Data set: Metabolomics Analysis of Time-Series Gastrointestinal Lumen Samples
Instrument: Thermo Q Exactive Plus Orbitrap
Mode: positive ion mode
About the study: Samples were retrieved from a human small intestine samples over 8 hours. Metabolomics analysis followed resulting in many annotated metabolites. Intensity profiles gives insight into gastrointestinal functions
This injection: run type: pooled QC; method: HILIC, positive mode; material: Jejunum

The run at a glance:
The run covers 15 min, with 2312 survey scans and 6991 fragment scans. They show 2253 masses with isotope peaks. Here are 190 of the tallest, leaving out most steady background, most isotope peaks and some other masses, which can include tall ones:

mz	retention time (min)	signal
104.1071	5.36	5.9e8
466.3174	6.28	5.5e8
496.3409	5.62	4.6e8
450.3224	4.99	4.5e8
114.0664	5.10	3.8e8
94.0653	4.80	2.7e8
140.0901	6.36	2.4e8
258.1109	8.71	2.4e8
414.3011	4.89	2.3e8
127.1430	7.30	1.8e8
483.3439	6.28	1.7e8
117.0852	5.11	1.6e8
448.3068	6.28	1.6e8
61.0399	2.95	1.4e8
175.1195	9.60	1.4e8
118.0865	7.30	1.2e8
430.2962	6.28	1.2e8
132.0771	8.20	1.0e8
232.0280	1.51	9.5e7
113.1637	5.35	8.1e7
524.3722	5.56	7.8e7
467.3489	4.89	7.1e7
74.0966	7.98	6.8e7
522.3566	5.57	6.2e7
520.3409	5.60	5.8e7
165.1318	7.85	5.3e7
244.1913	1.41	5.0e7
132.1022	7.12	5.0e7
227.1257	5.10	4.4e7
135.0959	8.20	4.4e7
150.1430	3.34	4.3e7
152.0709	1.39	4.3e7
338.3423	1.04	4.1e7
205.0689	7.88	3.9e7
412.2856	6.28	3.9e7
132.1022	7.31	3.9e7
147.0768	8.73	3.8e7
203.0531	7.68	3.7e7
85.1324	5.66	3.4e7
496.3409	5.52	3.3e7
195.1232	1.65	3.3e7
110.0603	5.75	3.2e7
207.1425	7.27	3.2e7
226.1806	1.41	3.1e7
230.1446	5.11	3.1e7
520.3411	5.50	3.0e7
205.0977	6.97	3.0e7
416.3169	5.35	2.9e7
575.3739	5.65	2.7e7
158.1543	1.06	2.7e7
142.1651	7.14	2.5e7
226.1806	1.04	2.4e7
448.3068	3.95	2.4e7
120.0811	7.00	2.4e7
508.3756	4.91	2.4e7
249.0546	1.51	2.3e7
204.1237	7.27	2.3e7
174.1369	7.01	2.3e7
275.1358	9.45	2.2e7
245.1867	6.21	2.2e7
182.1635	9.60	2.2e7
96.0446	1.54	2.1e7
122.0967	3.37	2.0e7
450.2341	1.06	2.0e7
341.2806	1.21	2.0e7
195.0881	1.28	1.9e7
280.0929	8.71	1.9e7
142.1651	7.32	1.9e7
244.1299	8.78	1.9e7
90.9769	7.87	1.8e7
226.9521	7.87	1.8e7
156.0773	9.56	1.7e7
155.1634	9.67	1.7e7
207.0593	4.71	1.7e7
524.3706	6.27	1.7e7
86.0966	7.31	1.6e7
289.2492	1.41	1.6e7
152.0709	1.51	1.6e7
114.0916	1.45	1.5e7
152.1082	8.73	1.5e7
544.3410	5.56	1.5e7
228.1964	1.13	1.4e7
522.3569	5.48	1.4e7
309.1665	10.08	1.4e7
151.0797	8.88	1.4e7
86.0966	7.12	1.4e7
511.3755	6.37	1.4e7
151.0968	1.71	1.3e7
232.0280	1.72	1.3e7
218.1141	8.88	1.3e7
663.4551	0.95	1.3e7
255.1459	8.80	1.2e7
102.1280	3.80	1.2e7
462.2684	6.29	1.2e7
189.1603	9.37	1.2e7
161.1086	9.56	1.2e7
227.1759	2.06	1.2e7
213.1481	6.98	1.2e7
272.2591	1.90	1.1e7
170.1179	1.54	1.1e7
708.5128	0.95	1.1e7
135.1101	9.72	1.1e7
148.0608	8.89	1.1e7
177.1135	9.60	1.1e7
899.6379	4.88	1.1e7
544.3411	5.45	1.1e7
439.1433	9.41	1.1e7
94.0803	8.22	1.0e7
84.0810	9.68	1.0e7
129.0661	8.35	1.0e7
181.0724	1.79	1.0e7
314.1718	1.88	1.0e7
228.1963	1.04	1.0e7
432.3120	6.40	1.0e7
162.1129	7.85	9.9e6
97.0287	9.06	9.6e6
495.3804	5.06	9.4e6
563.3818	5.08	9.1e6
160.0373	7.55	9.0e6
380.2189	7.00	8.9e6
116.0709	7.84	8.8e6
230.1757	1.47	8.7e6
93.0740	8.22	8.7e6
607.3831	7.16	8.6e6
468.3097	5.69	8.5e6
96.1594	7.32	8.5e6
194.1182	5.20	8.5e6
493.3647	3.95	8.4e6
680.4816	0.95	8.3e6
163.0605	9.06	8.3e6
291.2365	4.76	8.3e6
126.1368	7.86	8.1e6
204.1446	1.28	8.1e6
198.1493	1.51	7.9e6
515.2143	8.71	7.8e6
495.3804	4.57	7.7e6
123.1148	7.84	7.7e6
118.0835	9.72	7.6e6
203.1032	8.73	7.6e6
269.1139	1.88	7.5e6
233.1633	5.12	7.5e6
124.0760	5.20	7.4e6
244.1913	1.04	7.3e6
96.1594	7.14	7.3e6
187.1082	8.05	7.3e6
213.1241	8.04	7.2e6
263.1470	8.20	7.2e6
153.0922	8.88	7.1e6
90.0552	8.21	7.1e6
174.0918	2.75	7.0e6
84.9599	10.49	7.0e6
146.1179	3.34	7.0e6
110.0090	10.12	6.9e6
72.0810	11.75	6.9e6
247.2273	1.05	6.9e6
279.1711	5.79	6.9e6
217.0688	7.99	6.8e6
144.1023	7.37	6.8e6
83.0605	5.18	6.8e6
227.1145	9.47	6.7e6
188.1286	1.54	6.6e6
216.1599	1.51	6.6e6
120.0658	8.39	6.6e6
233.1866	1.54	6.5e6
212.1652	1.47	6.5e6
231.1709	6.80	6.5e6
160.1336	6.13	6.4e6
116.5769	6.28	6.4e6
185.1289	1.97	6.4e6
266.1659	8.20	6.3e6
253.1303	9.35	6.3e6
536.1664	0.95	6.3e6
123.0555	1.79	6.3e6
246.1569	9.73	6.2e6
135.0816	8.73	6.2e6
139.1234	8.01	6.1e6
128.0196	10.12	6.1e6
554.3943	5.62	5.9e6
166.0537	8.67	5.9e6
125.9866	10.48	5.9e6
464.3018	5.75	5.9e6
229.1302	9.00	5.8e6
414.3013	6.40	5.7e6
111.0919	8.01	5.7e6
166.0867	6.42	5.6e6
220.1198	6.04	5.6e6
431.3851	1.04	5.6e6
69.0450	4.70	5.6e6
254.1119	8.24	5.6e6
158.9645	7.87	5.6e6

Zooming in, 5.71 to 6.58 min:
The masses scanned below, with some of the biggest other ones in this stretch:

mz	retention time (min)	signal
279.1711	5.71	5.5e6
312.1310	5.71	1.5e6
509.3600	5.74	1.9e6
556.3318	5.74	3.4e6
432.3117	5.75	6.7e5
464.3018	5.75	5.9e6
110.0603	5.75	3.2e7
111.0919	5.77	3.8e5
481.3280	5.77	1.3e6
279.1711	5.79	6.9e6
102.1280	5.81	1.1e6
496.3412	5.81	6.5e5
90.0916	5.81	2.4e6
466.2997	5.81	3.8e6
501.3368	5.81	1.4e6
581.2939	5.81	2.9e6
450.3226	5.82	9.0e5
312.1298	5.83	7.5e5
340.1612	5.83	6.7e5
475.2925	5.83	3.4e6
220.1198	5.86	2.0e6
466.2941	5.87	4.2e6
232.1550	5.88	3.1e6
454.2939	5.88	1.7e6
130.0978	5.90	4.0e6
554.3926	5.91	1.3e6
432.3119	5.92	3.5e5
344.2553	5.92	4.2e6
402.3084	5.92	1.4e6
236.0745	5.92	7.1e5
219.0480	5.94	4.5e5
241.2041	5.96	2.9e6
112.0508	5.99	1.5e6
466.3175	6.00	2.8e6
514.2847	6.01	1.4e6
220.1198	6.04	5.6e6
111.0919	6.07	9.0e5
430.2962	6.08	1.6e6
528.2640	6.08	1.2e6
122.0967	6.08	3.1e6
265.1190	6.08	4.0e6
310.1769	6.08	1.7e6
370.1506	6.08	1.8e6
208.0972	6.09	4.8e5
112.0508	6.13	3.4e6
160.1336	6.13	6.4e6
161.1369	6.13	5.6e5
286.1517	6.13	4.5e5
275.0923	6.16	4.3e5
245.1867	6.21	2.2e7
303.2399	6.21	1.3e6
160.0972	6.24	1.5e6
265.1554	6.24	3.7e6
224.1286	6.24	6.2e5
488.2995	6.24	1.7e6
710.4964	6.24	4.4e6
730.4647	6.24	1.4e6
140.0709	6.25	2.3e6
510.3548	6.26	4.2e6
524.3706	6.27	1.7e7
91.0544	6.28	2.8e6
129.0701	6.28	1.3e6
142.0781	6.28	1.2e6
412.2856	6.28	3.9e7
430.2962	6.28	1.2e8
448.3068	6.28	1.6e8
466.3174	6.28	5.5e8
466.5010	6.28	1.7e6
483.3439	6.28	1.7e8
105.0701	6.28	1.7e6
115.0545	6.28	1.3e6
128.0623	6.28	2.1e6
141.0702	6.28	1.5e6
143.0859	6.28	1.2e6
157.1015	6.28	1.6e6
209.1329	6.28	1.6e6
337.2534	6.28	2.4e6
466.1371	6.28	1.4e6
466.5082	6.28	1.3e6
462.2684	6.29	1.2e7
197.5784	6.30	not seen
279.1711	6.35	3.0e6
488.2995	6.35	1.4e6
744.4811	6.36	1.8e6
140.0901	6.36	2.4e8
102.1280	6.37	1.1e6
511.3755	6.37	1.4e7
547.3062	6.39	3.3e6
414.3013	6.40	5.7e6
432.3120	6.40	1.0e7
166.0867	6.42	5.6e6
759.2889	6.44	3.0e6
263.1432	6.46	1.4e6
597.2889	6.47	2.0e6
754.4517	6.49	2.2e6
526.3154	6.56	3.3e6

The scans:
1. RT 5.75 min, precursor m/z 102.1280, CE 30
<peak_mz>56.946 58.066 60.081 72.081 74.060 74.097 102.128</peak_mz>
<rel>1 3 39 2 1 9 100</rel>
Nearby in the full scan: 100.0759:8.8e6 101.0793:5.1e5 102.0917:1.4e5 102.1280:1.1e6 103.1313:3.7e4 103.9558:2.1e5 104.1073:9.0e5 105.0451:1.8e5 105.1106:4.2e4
Composition C6H16N+; not identified further. Likely class: Organonitrogen compounds.
Annotated peaks:
58.066: C3H8N+ (C3H8 lost)
60.081: C3H10N+ (C3H6 lost)
72.081: C4H10N+ (C2H6 lost)
74.097: C4H12N+ (C2H4 lost)
102.128: C6H16N+ (precursor)

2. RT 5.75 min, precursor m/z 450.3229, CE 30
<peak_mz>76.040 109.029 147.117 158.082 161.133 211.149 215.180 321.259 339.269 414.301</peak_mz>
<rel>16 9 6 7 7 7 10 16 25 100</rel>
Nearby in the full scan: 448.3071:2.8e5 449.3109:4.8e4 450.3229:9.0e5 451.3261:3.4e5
[M+H]+ of C26H43NO5. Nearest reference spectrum Glycoursodeoxycholic acid, C1CC2C3C(O)CC4CC(O)CCC4(C)C3CCC2(C)C1C(C)CCC(=O)NCC(=O)O; the fit is partial, so an isomer is as likely. Alternative with the same formula: glycodeoxycholic acid (CC(CCC(=O)NCC(=O)O)C1CCC2C3CCC4CC(O)CCC4(C)C3CC(O)C12C). Compound class: Steroids and steroid derivatives.
Annotated peaks:
76.040: C2H6NO2+
147.117: C11H15+
158.082: C7H12NO3+
161.133: C12H17+
211.149: C16H19+
215.180: C16H23+
321.259: C24H33+
339.269: C24H35O+
414.301: C26H40NO3+ (2 H2O lost)

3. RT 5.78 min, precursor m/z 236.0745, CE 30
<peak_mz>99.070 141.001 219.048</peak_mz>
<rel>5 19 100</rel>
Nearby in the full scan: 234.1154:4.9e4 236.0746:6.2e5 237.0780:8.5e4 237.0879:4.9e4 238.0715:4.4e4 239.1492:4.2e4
Composition C12H14NO2S+; not identified further.
Annotated peaks:
141.001: C6H5O2S+ (C6H9N lost)
219.048: C12H11O2S+ (NH3 lost)

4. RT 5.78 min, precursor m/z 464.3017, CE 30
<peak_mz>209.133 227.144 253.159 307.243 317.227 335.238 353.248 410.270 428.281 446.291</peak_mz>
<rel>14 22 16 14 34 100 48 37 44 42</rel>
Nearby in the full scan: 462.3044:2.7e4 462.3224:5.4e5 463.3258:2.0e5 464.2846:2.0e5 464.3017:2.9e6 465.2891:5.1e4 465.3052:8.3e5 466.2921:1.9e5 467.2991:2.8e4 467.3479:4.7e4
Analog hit: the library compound | CC(CCC(=O)OCCN)C1CCC2C3C(O)CC4CC(O)CCC4(C)C3CC(=O)C12C | [M+H]+ | delta +13.9793 | +O -H2. Likely C26H41NO6, observed as [M+H]+. The formula is firmer than the structure.
Annotated peaks:
227.144: C16H19O+
253.159: C18H21O+
307.243: C23H31+
317.227: C24H29+
335.238: C24H31O+
353.248: C24H33O2+
410.270: C26H36NO3+ (3 H2O lost)
428.281: C26H38NO4+ (2 H2O lost)
446.291: C26H40NO5+ (H2O lost)

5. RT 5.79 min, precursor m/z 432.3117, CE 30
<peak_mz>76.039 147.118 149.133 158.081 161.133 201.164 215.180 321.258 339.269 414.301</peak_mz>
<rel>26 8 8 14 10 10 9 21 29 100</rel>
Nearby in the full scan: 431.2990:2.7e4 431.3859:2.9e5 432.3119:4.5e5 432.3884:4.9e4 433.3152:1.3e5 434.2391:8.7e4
Composition C26H42NO4+; not identified further. Likely class: Steroids and steroid derivatives.
Annotated peaks:
76.039: C2H6NO2+
147.118: C11H15+
149.133: C11H17+
158.081: C7H12NO3+
161.133: C12H17+
201.164: C15H21+
215.180: C16H23+
321.258: C24H33+
339.269: C24H35O+ (C2H7NO3 lost)
414.301: C26H40NO3+ (H2O lost)

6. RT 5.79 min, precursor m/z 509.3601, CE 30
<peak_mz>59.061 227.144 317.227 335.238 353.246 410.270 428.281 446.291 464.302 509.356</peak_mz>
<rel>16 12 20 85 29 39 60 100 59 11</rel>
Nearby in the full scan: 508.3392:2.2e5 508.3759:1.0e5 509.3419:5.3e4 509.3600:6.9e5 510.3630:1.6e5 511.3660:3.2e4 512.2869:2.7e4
Likely formula C28H45NO6 ([M+NH4]+, ion C28H49N2O6+).
Annotated peaks:
59.061: C2H7N2+
227.144: C16H19O+
410.270: C26H36NO3+
428.281: C26H38NO4+
446.291: C26H40NO5+
464.302: C26H42NO6+ (C2H7N lost)
509.356: C28H49N2O6+ (precursor)
Ranked candidates for C28H45NO6 [M+NH4]+:
19% CC(CCC(=O)NCCCC(=O)O)C1CCC2C3C(O)CC4CC(O)CCC4(C)C3CC(=O)C12C (in silico)
81% something else

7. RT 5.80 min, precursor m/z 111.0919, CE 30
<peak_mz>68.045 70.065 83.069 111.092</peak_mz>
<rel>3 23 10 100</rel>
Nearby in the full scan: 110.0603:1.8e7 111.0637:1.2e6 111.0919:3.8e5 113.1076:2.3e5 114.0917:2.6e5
Composition C6H11N2+; not identified further.
Annotated peaks:
70.065: C4H8N+ (C2H3N lost)
111.092: C6H11N2+ (precursor)

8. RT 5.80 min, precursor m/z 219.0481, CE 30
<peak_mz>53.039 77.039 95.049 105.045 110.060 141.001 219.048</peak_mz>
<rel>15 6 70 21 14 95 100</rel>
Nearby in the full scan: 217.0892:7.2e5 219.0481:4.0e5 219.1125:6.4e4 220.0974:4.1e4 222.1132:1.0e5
Likely formula C12H10O2S ([M+H]+, ion C12H11O2S+). Likely class: Benzene and substituted derivatives.
Annotated peaks:
53.039: C4H5+ (C8H6O2S lost)
77.039: C6H5+ (C6H6O2S lost)
95.049: C6H7O+ (C6H4OS lost)
141.001: C6H5O2S+ (C6H6 lost)
219.048: C12H11O2S+ (precursor)
Ranked candidates for C12H10O2S [M+H]+:
45% Diphenylsulfone, O=S(=O)(c1ccccc1)c1ccccc1
55% something else

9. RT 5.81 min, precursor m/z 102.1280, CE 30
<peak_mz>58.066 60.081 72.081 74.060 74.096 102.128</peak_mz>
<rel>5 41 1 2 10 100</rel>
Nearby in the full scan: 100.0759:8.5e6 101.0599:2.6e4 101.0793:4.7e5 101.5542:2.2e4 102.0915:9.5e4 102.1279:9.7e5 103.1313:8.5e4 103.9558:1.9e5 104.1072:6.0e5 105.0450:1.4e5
Composition C6H16N+; not identified further.
Annotated peaks:
58.066: C3H8N+ (C3H8 lost)
60.081: C3H10N+ (C3H6 lost)
74.096: C4H12N+ (C2H4 lost)
102.128: C6H16N+ (precursor)

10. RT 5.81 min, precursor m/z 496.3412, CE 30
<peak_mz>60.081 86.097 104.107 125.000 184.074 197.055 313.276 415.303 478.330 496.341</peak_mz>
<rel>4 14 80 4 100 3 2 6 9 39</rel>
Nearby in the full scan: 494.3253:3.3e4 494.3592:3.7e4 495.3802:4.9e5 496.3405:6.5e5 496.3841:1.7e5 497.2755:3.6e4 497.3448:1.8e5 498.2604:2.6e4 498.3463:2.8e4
Level 3: LPC 16:0 | C24H50NO7P | [M+H]+.
Annotated peaks:
86.097: C5H12N+
104.107: C5H14NO+
184.074: C5H15NO4P+
478.330: C24H49NO6P+ (H2O lost)
496.341: C24H51NO7P+ (precursor)

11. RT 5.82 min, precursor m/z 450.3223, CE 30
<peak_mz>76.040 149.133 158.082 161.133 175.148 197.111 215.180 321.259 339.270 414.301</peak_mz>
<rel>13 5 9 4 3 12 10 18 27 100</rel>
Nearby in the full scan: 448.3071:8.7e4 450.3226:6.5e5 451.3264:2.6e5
Level 2: Glycoursodeoxycholic acid | C26H43NO5 | [M+H]+ | CC(CCC(=O)NCC(=O)O)C1CCC2C3C(O)CC4CC(O)CCC4(C)C3CCC12C Could also be glycodeoxycholic acid (CC(CCC(=O)NCC(=O)O)C1CCC2C3CCC4CC(O)CCC4(C)C3CC(O)C12C).
Annotated peaks:
76.040: C2H6NO2+
149.133: C11H17+
158.082: C7H12NO3+
161.133: C12H17+
175.148: C13H19+
215.180: C16H23+
321.259: C24H33+
339.270: C24H35O+
414.301: C26H40NO3+ (2 H2O lost)

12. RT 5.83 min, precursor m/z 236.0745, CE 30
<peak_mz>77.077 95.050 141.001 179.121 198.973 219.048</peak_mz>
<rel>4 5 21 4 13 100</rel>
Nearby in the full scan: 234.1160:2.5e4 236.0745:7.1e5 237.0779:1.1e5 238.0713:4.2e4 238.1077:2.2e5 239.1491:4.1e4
Best structure, with high confidence: Diphenylsulfone, O=S(=O)(c1ccccc1)c1ccccc1 (C12H10O2S, [M+NH4]+). Likely class: Benzene and substituted derivatives.
Annotated peaks:
95.050: C6H7O+ (C6H7NOS lost)
141.001: C6H5O2S+ (C6H9N lost)
219.048: C12H11O2S+ (NH3 lost)
Ranked candidates for C12H10O2S [M+NH4]+:
95% Diphenylsulfone, O=S(=O)(c1ccccc1)c1ccccc1
5% something else

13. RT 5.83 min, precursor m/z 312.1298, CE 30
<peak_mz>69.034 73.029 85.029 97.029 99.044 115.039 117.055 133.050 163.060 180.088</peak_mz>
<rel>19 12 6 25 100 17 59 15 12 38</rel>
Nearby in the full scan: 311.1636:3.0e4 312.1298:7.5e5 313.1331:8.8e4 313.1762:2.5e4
Likely formula C11H18O9 ([M+NH4]+, ion C11H22NO9+).
Annotated peaks:
69.034: C4H5O+
73.029: C3H5O2+
85.029: C4H5O2+
97.029: C5H5O2+
99.044: C5H7O2+
115.039: C5H7O3+ (C6H15NO6 lost)
117.055: C5H9O3+ (C6H13NO6 lost)
133.050: C5H9O4+ (C6H13NO5 lost)
163.060: C6H11O5+ (C5H11NO4 lost)

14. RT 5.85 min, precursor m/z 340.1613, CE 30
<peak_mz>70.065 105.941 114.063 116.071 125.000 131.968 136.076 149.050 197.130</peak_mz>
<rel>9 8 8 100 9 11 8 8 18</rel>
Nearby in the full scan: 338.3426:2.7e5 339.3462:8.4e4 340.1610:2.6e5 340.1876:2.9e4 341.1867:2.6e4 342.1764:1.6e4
Small ions: 136.076 C8H10NO+, 116.071 C5H10NO2+, 70.065 C4H8N+. Candidate ion formulas, none certain: C13H26NO9+, score 0.29. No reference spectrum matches.

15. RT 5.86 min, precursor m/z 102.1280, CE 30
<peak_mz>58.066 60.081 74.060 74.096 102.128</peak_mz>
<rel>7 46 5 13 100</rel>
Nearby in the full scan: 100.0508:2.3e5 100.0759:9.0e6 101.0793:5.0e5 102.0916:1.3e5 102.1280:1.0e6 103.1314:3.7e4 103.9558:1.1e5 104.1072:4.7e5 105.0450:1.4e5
Composition C6H16N+; not identified further. Likely class: Organonitrogen compounds.
Annotated peaks:
58.066: C3H8N+ (C3H8 lost)
60.081: C3H10N+ (C3H6 lost)
74.096: C4H12N+ (C2H4 lost)
102.128: C6H16N+ (precursor)

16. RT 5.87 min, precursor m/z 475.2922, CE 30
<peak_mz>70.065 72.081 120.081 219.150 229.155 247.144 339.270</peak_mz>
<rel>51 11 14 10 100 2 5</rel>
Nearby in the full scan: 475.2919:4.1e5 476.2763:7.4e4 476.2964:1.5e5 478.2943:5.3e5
Likely formula C25H38N4O5 ([M+H]+, ion C25H39N4O5+). Likely class: Polypeptides.
Annotated peaks:
70.065: C4H8N+
72.081: C4H10N+
120.081: C8H10N+
219.150: C13H19N2O+
229.155: C11H21N2O3+
Ranked candidates for C25H38N4O5 [M+H]+:
8% CCC(C)C(NC(=O)C1CCCN1C(=O)C(Cc1ccccc1)NC(=O)C(N)C(C)C)C(=O)O (in silico)
7% CC(C)CC(NC(=O)C1CCCN1C(=O)C(Cc1ccccc1)NC(=O)C(N)C(C)C)C(=O)O (in silico)
85% something else

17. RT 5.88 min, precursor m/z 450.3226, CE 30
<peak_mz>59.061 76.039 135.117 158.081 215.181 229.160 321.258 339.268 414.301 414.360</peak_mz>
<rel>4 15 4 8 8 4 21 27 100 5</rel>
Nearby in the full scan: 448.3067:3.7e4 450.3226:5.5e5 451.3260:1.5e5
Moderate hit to Glycoursodeoxycholic acid, CC(CCC(=O)NCC(=O)O)C1CCC2C3C(O)CC4CC(O)CCC4(C)C3CCC12C; C26H43NO5 as [M+H]+. The formula is firmer than the structure. The isomer glycodeoxycholic acid (CC(CCC(=O)NCC(=O)O)C1CCC2C3CCC4CC(O)CCC4(C)C3CC(O)C12C) fits about as well. Compound class: Lipids and lipid-like molecules > Steroids and steroid derivatives.
Annotated peaks:
76.039: C2H6NO2+
158.081: C7H12NO3+
215.181: C16H23+
321.258: C24H33+
339.268: C24H35O+
414.301: C26H40NO3+ (2 H2O lost)

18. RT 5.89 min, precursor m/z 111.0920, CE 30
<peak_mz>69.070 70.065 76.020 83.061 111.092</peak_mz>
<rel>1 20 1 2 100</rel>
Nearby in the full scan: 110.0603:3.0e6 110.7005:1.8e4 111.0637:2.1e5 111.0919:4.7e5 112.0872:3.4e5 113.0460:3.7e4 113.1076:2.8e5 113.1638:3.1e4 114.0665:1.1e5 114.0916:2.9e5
Composition C6H11N2+; not identified further.
Annotated peaks:
69.070: C5H9+ (CH2N2 lost)
70.065: C4H8N+ (C2H3N lost)
83.061: C4H7N2+ (C2H4 lost)
111.092: C6H11N2+ (precursor)

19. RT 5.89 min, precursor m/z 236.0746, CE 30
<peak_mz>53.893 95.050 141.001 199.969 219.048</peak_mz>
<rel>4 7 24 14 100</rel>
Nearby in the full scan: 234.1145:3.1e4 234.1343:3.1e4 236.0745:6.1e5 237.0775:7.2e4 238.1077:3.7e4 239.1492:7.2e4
Best structure, with high confidence: Diphenylsulfone, O=S(=O)(c1ccccc1)c1ccccc1 (C12H10O2S, [M+NH4]+).
Annotated peaks:
95.050: C6H7O+ (C6H7NOS lost)
141.001: C6H5O2S+ (C6H9N lost)
219.048: C12H11O2S+ (NH3 lost)
Ranked candidates for C12H10O2S [M+NH4]+:
95% Diphenylsulfone, O=S(=O)(c1ccccc1)c1ccccc1
5% something else

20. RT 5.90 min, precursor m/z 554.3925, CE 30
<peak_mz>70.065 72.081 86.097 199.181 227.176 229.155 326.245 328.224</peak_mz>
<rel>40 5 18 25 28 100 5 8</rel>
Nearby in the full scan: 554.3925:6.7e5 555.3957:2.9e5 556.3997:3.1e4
Likely formula C28H51N5O6 ([M+H]+, ion C28H52N5O6+).
Annotated peaks:
70.065: C4H8N+
72.081: C4H10N+
86.097: C5H12N+
199.181: C11H23N2O+
227.176: C12H23N2O2+
229.155: C11H21N2O3+
326.245: C17H32N3O3+
328.224: C16H30N3O4+

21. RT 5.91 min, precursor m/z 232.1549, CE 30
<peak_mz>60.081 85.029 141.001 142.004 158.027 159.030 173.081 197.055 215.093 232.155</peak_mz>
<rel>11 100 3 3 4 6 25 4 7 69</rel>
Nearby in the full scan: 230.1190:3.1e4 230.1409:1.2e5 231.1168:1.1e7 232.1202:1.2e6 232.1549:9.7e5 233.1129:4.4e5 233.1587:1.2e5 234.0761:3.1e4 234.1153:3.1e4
Composition C11H22NO4+; not identified further. Likely class: Fatty Acyls.
Annotated peaks:
60.081: C3H10N+ (C8H12O4 lost)
85.029: C4H5O2+ (C7H17NO2 lost)
173.081: C8H13O4+ (C3H9N lost)
232.155: C11H22NO4+ (precursor)

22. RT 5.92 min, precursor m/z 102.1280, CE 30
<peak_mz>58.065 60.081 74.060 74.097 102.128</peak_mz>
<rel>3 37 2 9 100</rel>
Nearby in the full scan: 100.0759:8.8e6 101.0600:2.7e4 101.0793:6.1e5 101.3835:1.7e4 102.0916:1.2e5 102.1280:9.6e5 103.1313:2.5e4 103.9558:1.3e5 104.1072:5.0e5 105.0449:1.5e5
Composition C6H16N+; not identified further. Likely class: Organonitrogen compounds.
Annotated peaks:
58.065: C3H8N+ (C3H8 lost)
60.081: C3H10N+ (C3H6 lost)
74.097: C4H12N+ (C2H4 lost)
102.128: C6H16N+ (precursor)

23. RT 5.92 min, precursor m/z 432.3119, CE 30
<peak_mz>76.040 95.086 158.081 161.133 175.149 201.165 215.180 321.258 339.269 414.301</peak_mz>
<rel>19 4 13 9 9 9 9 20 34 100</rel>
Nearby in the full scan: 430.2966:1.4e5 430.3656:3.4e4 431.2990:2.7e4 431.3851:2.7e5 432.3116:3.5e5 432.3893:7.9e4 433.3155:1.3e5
Glycoursodeoxycholic acid, C26H43NO5, [M+H-H2O]+, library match (level 2). SMILES CC(CCC(=O)NCC(=O)O)C1CCC2C3C(O)CC4CC(O)CCC4(C)C3CCC12C.
Annotated peaks:
76.040: C2H6NO2+
95.086: C7H11+
158.081: C7H12NO3+
161.133: C12H17+
175.149: C13H19+
201.165: C15H21+
215.180: C16H23+
321.258: C24H33+
339.269: C24H35O+ (C2H7NO3 lost)
414.301: C26H40NO3+ (H2O lost)

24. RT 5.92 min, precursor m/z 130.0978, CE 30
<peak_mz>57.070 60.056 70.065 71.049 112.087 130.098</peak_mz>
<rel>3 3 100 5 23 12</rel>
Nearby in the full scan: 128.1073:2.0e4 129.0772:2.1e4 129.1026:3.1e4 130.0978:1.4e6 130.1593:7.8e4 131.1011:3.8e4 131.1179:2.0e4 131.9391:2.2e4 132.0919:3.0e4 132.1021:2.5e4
Likely formula C5H11N3O ([M+H]+, ion C5H12N3O+).
Annotated peaks:
70.065: C4H8N+ (CH4N2O lost)
71.049: C4H7O+ (CH5N3 lost)
112.087: C5H10N3+ (H2O lost)
130.098: C5H12N3O+ (precursor)
Ranked candidates for C5H11N3O [M+H]+:
24% 4-guanidinobutanal, N=C(N)NCCCC=O
15% 2-hydroxypyrrolidine-1-carboximidamide, N=C(N)N1CCCC1O
61% something else

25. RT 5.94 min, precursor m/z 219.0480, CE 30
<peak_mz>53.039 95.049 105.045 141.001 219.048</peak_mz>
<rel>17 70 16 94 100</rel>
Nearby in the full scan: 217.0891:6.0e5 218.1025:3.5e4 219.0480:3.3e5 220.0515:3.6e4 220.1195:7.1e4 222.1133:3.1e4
Composition C12H11O2S+; not identified further.
Annotated peaks:
53.039: C4H5+ (C8H6O2S lost)
95.049: C6H7O+ (C6H4OS lost)
141.001: C6H5O2S+ (C6H6 lost)
219.048: C12H11O2S+ (precursor)

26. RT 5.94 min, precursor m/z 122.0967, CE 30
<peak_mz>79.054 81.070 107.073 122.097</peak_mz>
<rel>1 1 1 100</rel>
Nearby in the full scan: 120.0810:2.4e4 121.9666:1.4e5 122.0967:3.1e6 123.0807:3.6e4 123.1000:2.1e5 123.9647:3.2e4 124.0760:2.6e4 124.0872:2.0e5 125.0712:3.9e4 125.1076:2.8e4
Composition C8H12N+; not identified further.
Annotated peaks:
79.054: C6H7+ (C2H5N lost)
81.070: C6H9+ (C2H3N lost)
107.073: C7H9N+•
122.097: C8H12N+ (precursor)

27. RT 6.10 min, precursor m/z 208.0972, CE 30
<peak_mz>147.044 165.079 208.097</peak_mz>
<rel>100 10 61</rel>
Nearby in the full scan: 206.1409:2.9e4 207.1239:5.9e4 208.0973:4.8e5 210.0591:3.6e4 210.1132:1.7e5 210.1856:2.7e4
Likely formula C11H13NO3 ([M+H]+, ion C11H14NO3+). Likely class: Cinnamic acids and derivatives.
Annotated peaks:
147.044: C9H7O2+ (C2H7NO lost)
165.079: C9H11NO2+•
208.097: C11H14NO3+ (precursor)
Ranked candidates for C11H13NO3 [M+H]+:
46% NCCOC(=O)C=Cc1ccc(O)cc1
14% N-(2-hydroxyethyl)-3-(4-hydroxyphenyl)prop-2-enamide, O=C(C=Cc1ccc(O)cc1)NCCO
40% something else

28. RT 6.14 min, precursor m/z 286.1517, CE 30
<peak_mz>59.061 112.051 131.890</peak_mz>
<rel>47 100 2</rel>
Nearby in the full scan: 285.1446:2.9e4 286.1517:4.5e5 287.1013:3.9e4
Likely formula C11H19N5O4 ([M+H]+, ion C11H20N5O4+).
Annotated peaks:
59.061: C2H7N2+
112.051: C4H6N3O+ (C7H14N2O3 lost)

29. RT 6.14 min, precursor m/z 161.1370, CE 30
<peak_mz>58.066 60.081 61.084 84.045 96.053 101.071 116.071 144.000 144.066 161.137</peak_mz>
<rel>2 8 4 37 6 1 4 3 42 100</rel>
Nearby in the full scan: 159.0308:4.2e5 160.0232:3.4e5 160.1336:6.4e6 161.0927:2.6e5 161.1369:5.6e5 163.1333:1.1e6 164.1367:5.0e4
Composition C8H18NO2+; not identified further. What was isolated is the M+1 isotope of that ion.

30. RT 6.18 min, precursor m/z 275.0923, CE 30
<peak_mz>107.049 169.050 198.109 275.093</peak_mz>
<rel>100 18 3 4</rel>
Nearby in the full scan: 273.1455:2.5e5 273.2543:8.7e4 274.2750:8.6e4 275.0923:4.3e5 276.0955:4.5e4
Tentatively phloretin, O=C(CCc1ccc(O)cc1)c1c(O)cc(O)cc1O (C15H14O5, [M+H]+).
Annotated peaks:
107.049: C7H7O+ (C8H8O4 lost)
169.050: C8H9O4+ (C7H6O lost)
275.093: C15H15O5+ (precursor)
Ranked candidates for C15H14O5 [M+H]+:
52% phloretin, O=C(CCc1ccc(O)cc1)c1c(O)cc(O)cc1O
48% something else

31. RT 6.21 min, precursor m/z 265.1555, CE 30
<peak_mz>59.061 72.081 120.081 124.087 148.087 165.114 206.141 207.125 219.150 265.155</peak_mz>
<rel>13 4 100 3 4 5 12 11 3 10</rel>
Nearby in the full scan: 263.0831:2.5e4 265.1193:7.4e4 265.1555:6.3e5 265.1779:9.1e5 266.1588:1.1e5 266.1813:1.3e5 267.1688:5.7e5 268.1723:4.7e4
Likely Phenylalanylvaline, CC(C)C(NC(=O)C(N)Cc1ccccc1)C(=O)O or a close isomer (C14H20N2O3, [M+H]+). Likely class: Carboxylic acids and derivatives. The spectrum may be mixed.
Annotated peaks:
59.061: C2H7N2+
120.081: C8H10N+ (C6H11NO3 lost)
265.155: C14H21N2O3+ (precursor)

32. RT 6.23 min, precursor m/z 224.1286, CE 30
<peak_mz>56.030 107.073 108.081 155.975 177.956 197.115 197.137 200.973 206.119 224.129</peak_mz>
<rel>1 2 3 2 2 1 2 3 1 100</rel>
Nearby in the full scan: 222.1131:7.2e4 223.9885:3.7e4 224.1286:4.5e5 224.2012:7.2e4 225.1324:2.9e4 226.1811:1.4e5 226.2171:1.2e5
Tentative composition C12H18NO3+.

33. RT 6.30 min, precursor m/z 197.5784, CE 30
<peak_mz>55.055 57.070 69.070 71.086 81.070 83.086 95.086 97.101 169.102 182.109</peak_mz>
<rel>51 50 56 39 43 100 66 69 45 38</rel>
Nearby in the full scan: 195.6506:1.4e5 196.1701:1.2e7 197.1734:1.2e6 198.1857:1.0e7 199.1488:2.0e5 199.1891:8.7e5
No formula scored well. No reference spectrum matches.

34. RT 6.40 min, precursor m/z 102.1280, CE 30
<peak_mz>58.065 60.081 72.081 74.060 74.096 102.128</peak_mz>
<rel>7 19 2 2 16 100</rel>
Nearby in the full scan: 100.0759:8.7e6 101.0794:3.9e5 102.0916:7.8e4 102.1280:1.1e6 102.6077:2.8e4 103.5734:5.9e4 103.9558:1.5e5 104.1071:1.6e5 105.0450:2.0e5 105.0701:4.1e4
Composition C6H16N+; not identified further. Likely class: Organonitrogen compounds.
Annotated peaks:
58.065: C3H8N+ (C3H8 lost)
60.081: C3H10N+ (C3H6 lost)
72.081: C4H10N+ (C2H6 lost)
74.096: C4H12N+ (C2H4 lost)
102.128: C6H16N+ (precursor)

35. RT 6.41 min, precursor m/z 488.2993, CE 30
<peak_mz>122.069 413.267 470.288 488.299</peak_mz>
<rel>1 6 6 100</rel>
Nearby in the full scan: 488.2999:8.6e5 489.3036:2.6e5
glycocholic acid, CC(CCC(=O)NCC(=O)O)C1CCC2C3C(O)CC4CC(O)CCC4(C)C3CC(O)C12C or a close isomer (C26H43NO6, [M+Na]+). Likely class: Steroids and steroid derivatives.
Annotated peaks:
413.267: C24H38NaO4+ (C2H5NO2 lost)
470.288: C26H41NNaO5+ (H2O lost)
488.299: C26H43NNaO6+ (precursor)
Ranked candidates for C26H43NO6 [M+Na]+:
36% glycocholic acid, CC(CCC(=O)NCC(=O)O)C1CCC2C3C(O)CC4CC(O)CCC4(C)C3CC(O)C12C
8% glycohyocholic acid, CC(CCC(=O)NCC(=O)O)C1CCC2C3C(O)C(O)C4CC(O)CCC4(C)C3CCC12C
7% CC(CCC(=O)NCC(=O)O)C1CCC2C3CC(O)C4CC(O)CCC4(C)C3CC(O)C12C
5% CC(CCC(=O)NCC(=O)O)C1CCC2C3(O)CCC4CC(O)CCC4(C)C3CC(O)C12C
44% something else

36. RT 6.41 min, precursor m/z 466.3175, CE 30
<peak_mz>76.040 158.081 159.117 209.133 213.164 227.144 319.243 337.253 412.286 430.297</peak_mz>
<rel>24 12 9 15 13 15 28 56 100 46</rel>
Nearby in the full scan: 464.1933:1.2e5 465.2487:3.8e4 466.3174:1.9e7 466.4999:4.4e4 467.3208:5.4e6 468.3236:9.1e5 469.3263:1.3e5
Neutral formula C26H43NO6 ([M+H]+); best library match glycocholic acid, SMILES C(CC(=O)NCC(=O)O)C(C)C1CCC2C3C(O)CC4CC(O)CCC4(C)C3CC(O)C12C. Belongs to Lipids and lipid-like molecules / Steroids and steroid derivatives.
Annotated peaks:
76.040: C2H6NO2+
158.081: C7H12NO3+
159.117: C12H15+
209.133: C16H17+
213.164: C16H21+
227.144: C16H19O+
319.243: C24H31+
337.253: C24H33O+
412.286: C26H38NO3+ (3 H2O lost)
430.297: C26H40NO4+ (2 H2O lost)

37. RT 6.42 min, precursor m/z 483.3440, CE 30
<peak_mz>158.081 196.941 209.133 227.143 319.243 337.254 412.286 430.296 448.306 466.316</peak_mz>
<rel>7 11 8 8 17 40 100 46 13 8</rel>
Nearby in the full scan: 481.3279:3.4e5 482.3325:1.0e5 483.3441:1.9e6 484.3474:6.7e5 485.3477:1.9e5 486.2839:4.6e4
Elutes with scan 36, and the two masses fit one molecule, C26H43NO6, as [M+H]+ there and [M+NH4]+ here. Level 3: C26H43NO6 | [M+NH4]+ | glycocholic acid or isomer | OC1CC2C(C(O)CC3CC(O)CCC32C)C2CCC(C(C)CCC(=O)NCC(=O)O)C12C. Belongs to Lipids and lipid-like molecules > Steroids and steroid derivatives.
Annotated peaks:
158.081: C7H12NO3+
209.133: C16H17+
227.143: C16H19O+
319.243: C24H31+
337.254: C24H33O+
412.286: C26H38NO3+

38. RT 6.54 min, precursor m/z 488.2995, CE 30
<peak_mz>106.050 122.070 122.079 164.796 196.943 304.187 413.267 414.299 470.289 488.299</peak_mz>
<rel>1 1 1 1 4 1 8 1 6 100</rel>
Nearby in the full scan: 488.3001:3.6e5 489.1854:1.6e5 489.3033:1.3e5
glycocholic acid, CC(CCC(=O)NCC(=O)O)C1CCC2C3C(O)CC4CC(O)CCC4(C)C3CC(O)C12C or a close isomer (C26H43NO6, [M+Na]+). Likely class: Steroids and steroid derivatives.
Annotated peaks:
106.050: C3H8NO3+
413.267: C24H38NaO4+ (C2H5NO2 lost)
414.299: C24H41NNaO3+ (C2H2O3 lost)
470.289: C26H41NNaO5+ (H2O lost)
488.299: C26H43NNaO6+ (precursor)
Ranked candidates for C26H43NO6 [M+Na]+:
34% glycocholic acid, CC(CCC(=O)NCC(=O)O)C1CCC2C3C(O)CC4CC(O)CCC4(C)C3CC(O)C12C
8% glycohyocholic acid, CC(CCC(=O)NCC(=O)O)C1CCC2C3C(O)C(O)C4CC(O)CCC4(C)C3CCC12C
7% CC(CCC(=O)NCC(=O)O)C1CCC2C3CC(O)C4CC(O)CCC4(C)C3CC(O)C12C
5% CC(CCC(=O)NCC(=O)O)C1CCC2C3(O)CCC4CC(O)CCC4(C)C3CC(O)C12C
46% something else

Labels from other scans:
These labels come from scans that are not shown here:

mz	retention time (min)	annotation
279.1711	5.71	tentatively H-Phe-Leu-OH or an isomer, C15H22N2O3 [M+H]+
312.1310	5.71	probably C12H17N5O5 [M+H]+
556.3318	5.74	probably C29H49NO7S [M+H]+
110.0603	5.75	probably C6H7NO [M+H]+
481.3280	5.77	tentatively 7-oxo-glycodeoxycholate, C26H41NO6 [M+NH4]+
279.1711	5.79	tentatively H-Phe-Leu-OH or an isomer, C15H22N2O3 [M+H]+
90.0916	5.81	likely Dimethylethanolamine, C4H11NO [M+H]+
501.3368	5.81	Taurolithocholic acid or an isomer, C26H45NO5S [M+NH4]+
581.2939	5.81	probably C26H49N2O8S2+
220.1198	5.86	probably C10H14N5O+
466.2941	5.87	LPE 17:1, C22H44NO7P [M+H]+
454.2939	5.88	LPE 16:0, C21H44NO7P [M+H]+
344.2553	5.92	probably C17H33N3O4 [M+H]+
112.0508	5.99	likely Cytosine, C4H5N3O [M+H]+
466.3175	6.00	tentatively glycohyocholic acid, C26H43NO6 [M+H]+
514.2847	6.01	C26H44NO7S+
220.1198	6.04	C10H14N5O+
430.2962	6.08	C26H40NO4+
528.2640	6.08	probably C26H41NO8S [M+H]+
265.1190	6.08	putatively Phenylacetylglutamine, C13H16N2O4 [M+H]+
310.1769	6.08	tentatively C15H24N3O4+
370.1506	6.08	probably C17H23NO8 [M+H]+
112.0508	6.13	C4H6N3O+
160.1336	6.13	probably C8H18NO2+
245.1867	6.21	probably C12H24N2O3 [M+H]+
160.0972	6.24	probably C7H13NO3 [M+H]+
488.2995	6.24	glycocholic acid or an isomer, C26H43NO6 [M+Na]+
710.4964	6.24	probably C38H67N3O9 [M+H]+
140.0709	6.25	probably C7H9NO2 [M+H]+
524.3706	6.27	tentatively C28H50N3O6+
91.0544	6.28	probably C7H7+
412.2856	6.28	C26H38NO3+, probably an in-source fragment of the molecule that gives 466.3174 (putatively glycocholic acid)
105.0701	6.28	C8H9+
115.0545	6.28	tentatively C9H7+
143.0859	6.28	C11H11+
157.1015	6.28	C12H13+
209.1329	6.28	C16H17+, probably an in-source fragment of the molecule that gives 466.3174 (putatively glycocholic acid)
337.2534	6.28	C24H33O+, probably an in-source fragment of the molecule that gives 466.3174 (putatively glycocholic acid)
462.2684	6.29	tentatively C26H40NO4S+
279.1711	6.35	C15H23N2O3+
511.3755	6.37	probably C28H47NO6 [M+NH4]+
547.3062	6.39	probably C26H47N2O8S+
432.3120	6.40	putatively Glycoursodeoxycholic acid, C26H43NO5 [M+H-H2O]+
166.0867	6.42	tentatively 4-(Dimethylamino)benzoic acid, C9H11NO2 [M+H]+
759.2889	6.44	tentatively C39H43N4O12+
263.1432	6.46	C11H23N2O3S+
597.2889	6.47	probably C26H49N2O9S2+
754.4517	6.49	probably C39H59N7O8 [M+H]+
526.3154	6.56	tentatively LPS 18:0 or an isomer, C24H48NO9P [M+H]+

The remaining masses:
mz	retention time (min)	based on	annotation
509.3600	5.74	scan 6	probably C28H45NO6 [M+NH4]+
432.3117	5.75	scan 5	C26H42NO4+
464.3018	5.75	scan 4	probably C26H41NO6 [M+H]+
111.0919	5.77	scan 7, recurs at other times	C6H11N2+ (perhaps background, or a peak's tail)
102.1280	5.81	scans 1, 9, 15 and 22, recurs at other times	C6H16N+ (perhaps background, or a peak's tail)
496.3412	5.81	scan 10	LPC 16:0, C24H50NO7P [M+H]+
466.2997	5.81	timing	probably [M+H-H2O]+ of the molecule that gives 501.3368 (Taurolithocholic acid or an isomer)
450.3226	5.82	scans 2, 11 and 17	putatively Glycoursodeoxycholic acid or an isomer, C26H43NO5 [M+H]+
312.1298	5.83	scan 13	probably C11H18O9 [M+NH4]+
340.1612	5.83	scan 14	no label
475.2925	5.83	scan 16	probably C25H38N4O5 [M+H]+
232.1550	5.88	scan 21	C11H22NO4+
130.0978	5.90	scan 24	probably C5H11N3O [M+H]+
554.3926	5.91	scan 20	probably C28H51N5O6 [M+H]+
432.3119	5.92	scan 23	putatively Glycoursodeoxycholic acid, C26H43NO5 [M+H-H2O]+
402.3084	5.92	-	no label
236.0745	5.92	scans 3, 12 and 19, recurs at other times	Diphenylsulfone, C12H10O2S [M+NH4]+, usually a lab contaminant (perhaps background, or a peak's tail)
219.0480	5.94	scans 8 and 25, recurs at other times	probably C12H10O2S [M+H]+ (perhaps background, or a peak's tail)
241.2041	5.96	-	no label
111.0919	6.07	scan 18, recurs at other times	C6H11N2+ (perhaps background, or a peak's tail)
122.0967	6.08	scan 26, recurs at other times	C8H12N+ (perhaps background, or a peak's tail)
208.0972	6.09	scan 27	probably C11H13NO3 [M+H]+
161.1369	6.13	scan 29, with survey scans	probably an isotope peak of 160.1336
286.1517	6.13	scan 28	probably C11H19N5O4 [M+H]+
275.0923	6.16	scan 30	tentatively phloretin, C15H14O5 [M+H]+
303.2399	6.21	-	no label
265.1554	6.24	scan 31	likely Phenylalanylvaline or an isomer, C14H20N2O3 [M+H]+ (the spectrum may be mixed)
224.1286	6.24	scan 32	tentatively C12H18NO3+
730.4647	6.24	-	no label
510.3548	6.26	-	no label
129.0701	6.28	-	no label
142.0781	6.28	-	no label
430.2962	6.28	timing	probably [M+H-2H2O]+ of the molecule that gives 466.3174 (putatively glycocholic acid)
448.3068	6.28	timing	probably [M+H-H2O]+ of the molecule that gives 466.3174 (putatively glycocholic acid)
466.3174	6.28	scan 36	putatively glycocholic acid, C26H43NO6 [M+H]+
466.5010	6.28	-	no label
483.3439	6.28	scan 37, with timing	probably [M+NH4]+ of the molecule that gives 466.3174 (putatively glycocholic acid)
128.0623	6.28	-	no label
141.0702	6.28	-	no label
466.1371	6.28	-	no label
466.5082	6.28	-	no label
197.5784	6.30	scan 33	no label
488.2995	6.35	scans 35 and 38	glycocholic acid or an isomer, C26H43NO6 [M+Na]+
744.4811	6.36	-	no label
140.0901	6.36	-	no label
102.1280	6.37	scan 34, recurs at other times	C6H16N+ (perhaps background, or a peak's tail)
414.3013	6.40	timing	probably [M+H-2H2O]+ of the molecule that gives 432.3120 (putatively Glycoursodeoxycholic acid)

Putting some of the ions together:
- At 5.81 min, 2 masses probably come from one molecule, Taurolithocholic acid or an isomer (C26H45NO5S): 501.3368 [M+NH4]+ and 466.2997 [M+H-H2O]+.
- At 6.28 min, 7 masses probably come from one molecule, putatively glycocholic acid (C26H43NO6): 466.3174 [M+H]+, 483.3439 [M+NH4]+, 448.3068 [M+H-H2O]+, 430.2962 [M+H-2H2O]+, 209.1329 fragment, 337.2534 fragment and 412.2856 fragment.
- At 6.40 min, 2 masses probably come from one molecule, putatively Glycoursodeoxycholic acid (C26H43NO5): 432.3120 [M+H-H2O]+ and 414.3013 [M+H-2H2O]+.